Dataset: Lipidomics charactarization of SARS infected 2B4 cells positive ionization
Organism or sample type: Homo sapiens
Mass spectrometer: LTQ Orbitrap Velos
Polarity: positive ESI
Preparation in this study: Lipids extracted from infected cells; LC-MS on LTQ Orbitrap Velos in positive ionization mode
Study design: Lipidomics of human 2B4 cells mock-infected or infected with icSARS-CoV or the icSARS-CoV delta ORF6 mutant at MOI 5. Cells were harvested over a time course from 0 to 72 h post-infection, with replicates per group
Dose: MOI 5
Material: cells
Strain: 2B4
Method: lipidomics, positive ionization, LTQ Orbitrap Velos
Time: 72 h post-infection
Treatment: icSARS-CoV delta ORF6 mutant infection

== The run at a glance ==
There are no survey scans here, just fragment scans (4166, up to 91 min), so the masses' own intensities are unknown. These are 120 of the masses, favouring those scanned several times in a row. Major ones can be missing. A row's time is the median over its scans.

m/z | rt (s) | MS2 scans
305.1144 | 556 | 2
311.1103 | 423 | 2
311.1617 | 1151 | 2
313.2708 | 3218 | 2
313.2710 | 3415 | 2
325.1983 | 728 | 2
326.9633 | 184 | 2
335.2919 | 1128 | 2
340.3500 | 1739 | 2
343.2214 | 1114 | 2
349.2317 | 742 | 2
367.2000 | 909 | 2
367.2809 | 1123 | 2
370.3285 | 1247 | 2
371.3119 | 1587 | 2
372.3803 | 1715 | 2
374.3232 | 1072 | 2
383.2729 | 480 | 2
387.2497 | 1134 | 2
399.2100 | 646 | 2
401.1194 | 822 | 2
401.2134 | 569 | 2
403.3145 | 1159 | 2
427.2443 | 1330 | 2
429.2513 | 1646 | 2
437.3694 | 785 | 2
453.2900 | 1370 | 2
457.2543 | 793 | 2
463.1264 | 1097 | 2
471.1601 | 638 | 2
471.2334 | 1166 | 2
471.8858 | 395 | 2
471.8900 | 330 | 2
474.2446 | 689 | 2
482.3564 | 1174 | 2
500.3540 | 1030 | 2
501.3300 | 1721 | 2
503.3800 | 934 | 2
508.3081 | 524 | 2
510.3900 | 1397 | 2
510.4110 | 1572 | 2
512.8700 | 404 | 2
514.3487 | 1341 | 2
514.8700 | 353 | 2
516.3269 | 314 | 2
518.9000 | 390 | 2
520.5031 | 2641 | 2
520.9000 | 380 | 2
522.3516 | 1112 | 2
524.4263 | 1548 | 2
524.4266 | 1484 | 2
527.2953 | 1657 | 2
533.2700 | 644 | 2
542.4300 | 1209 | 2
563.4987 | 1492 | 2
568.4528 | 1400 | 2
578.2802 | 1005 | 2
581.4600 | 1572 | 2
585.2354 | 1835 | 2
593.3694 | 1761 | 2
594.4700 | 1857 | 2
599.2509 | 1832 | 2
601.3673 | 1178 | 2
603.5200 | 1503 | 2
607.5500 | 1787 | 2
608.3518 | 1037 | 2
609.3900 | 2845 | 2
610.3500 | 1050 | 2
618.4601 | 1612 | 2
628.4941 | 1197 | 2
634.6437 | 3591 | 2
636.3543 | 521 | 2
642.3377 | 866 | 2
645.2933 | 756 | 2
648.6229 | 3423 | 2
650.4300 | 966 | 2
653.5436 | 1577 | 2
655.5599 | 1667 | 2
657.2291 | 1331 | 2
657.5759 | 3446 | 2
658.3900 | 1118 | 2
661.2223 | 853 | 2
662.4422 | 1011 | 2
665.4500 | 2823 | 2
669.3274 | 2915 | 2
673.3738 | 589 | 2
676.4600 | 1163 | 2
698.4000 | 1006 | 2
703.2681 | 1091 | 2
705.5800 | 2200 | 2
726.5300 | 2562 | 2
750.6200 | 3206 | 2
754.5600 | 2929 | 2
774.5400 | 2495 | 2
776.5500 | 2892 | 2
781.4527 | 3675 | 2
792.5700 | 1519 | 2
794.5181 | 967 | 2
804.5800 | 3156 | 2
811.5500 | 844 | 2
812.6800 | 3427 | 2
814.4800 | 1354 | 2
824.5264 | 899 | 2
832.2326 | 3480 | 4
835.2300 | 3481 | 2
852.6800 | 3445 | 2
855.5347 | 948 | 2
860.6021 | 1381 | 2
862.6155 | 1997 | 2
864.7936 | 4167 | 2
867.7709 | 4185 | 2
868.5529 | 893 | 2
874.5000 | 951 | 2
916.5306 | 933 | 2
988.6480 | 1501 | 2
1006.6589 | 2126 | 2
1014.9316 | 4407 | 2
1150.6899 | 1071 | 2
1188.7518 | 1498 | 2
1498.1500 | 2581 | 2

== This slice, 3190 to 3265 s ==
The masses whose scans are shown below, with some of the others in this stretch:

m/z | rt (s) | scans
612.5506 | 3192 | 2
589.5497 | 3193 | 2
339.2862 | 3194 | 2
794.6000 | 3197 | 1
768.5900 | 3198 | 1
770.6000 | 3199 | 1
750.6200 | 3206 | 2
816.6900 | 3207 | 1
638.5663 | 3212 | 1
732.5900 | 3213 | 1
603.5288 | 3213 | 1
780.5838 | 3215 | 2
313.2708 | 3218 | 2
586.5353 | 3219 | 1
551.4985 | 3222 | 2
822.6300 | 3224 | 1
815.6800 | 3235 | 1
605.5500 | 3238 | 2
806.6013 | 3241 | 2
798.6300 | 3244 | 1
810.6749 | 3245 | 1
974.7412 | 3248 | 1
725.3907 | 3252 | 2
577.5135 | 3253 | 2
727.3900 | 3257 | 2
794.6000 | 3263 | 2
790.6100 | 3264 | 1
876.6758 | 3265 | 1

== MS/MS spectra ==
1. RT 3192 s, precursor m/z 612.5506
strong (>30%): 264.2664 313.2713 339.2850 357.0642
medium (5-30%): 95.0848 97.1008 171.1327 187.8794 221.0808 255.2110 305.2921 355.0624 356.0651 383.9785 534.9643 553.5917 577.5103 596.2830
Composition C37H74NO5+; not identified further. A better scan would help confirm this.

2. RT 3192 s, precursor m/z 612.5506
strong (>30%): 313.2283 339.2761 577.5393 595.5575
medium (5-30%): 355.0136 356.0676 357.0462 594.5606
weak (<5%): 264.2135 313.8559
Tentative composition C37H74NO5+.

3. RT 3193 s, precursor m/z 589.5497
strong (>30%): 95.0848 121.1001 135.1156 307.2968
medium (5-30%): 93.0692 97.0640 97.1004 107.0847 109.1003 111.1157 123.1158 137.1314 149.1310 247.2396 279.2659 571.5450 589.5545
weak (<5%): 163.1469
Assigned ions: 307.2968 C21H39O+, 121.1001 C9H13+. C39H73O3+; most likely C39H72O3 as [M+H]+. No structure assigned. (p = 0.90)

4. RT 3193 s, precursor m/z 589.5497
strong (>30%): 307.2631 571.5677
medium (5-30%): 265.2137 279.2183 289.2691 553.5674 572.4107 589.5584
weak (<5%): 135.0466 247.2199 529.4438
Composition C39H73O3+; not identified further. A better scan would help confirm this.

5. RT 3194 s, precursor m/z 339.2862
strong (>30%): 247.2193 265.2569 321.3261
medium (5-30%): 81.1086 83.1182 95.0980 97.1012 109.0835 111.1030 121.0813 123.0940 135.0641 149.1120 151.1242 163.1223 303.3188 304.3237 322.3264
Composition C21H39O3+; not identified further. A better scan would help confirm this. Much of the strong signal is not assigned to this ion.

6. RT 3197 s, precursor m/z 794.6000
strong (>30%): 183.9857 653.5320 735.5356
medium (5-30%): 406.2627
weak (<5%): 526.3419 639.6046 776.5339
Tentative composition C46H85NO7P+. A better scan would help confirm this.

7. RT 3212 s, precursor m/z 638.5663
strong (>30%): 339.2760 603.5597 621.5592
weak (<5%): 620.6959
Tentative composition C39H76NO5+. A better scan would help confirm this.

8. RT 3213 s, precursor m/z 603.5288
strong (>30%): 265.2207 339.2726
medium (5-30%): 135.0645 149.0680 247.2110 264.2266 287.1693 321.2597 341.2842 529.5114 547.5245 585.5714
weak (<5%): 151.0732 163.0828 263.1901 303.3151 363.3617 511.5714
Tentative composition C39H71O4+. A better scan would help confirm this.

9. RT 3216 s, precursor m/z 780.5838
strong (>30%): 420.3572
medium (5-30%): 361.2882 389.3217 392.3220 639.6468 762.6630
Composition C45H83NO7P+; not identified further. (p = 0.98) Likely class: Glycerophospholipids. A better scan would help confirm this.

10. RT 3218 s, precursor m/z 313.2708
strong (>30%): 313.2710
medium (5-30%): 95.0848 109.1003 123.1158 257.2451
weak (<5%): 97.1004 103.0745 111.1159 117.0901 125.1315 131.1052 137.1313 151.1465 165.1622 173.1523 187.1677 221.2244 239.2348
Fragments: 257.2451 C16H33O2+, 123.1158 C9H15+, 109.1003 C8H13+, 95.0848 C7H11+. Composition C19H37O3+; not identified further. (p = 1.00) Likely class: Glycerolipids.

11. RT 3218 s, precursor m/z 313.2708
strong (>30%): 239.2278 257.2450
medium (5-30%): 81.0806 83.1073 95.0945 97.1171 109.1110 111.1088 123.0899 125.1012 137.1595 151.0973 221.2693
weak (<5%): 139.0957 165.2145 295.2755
Tentative composition C19H37O3+. Much of the strong signal is not assigned to this ion.

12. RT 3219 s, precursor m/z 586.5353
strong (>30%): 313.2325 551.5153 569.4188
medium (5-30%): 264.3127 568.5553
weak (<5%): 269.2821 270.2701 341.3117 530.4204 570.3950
Tentative composition C35H72NO5+. A better scan would help confirm this. Much of the strong signal is not assigned to this ion.

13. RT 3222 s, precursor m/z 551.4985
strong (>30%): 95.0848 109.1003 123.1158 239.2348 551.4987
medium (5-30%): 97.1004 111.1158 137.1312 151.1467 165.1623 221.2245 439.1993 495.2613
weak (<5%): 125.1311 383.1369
Assigned product ions: 123.1158 C9H15+, 109.1003 C8H13+, 95.0848 C7H11+. Composition C35H67O4+; not identified further. (p = 1.00) Likely class: Glycerolipids.

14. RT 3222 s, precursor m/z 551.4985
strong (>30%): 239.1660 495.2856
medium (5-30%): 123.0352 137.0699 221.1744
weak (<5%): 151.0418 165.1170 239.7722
Composition C35H67O4+; not identified further. A better scan would help confirm this.

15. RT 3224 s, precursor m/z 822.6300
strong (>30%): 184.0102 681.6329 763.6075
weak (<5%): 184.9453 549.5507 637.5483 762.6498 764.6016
Composition C48H89NO7P+; not identified further. A better scan would help confirm this.

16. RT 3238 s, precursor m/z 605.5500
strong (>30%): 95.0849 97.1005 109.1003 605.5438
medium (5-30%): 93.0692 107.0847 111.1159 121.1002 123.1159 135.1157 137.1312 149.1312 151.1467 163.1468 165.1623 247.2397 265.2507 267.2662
Fragments with one fitting formula: 135.1157 C10H15+, 121.1002 C9H13+, 109.1003 C8H13+, 97.1005 C7H13+, 95.0849 C7H11+.

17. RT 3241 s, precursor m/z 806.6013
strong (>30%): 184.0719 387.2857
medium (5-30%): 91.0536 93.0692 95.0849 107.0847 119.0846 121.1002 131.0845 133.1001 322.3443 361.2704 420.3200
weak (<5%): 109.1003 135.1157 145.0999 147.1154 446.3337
Fragments: 420.3200 C22H47NO4P+, 387.2857 C25H39O3+, 184.0719 C5H15NO4P+. Composition C47H85NO7P+; not identified further. (p = 0.99) Likely class: Glycerophospholipids.

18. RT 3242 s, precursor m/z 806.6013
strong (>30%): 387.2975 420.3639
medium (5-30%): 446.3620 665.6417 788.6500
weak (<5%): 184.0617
Tentative composition C47H85NO7P+. A better scan would help confirm this.

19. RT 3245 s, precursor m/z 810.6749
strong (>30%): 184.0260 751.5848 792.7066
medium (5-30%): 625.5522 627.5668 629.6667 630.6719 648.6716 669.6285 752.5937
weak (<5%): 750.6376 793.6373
Tentative composition C48H92NO8+. A better scan would help confirm this. Much of the strong signal is not assigned to this ion.

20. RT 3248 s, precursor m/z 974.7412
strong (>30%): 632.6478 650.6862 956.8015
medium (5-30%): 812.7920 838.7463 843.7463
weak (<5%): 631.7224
Tentative composition C54H104NO13+. A better scan would help confirm this.

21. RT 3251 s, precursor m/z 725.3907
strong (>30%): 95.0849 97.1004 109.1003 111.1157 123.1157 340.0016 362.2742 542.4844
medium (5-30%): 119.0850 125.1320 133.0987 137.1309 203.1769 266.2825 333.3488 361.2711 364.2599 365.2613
Fragments with one fitting formula: 123.1157 C9H15+, 111.1157 C8H15+, 109.1003 C8H13+, 97.1004 C7H13+, 95.0849 C7H11+.

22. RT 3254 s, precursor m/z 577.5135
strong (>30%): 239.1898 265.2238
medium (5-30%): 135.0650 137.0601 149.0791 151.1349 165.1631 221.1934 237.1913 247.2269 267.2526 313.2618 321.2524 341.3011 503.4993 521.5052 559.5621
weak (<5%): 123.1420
Tentative composition C37H69O4+. A better scan would help confirm this.

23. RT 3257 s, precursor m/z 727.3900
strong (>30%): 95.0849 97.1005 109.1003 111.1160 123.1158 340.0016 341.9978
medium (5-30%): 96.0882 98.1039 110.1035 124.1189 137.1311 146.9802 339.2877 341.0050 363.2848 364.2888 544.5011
Fragments with one fitting formula: 123.1158 C9H15+, 111.1160 C8H15+, 109.1003 C8H13+, 97.1005 C7H13+, 95.0849 C7H11+.

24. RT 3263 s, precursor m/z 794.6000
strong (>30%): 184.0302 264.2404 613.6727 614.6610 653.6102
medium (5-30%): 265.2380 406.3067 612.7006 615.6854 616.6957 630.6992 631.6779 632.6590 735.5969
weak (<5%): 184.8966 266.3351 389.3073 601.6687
Peaks explained: 735.5969 C45H84O5P+, 406.3067 C28H40NO+. Tentative composition C46H85NO7P+.

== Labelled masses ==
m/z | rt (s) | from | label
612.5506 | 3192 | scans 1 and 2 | probably C37H74NO5+
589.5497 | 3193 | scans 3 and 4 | probably C39H72O3 [M+H]+
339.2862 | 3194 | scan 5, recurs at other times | probably C21H39O3+ (the spectrum may be mixed) (perhaps background, or a peak's tail)
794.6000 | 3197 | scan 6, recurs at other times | tentatively C46H85NO7P+ (perhaps background, or a peak's tail)
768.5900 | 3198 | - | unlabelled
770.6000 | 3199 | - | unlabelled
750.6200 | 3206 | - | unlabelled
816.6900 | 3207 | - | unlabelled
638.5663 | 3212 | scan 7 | tentatively C39H76NO5+
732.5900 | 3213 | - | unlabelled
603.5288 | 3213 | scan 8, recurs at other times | tentatively C39H71O4+ (perhaps background, or a peak's tail)
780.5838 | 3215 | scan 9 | probably C45H83NO7P+
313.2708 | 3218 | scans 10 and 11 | C19H37O3+
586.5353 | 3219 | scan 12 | tentatively C35H72NO5+ (the spectrum may be mixed)
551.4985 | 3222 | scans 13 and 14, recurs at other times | C35H67O4+ (perhaps background, or a peak's tail)
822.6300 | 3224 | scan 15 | probably C48H89NO7P+
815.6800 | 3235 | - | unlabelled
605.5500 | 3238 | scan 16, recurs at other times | unlabelled (perhaps background, or a peak's tail)
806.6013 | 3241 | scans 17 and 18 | C47H85NO7P+
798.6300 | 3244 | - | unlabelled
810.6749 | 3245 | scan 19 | tentatively C48H92NO8+ (the spectrum may be mixed)
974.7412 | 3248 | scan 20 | tentatively C54H104NO13+
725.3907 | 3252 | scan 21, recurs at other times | unlabelled (perhaps background, or a peak's tail)
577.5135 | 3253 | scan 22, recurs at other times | tentatively C37H69O4+ (perhaps background, or a peak's tail)
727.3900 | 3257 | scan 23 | unlabelled
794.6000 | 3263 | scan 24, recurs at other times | tentatively C46H85NO7P+ (perhaps background, or a peak's tail)
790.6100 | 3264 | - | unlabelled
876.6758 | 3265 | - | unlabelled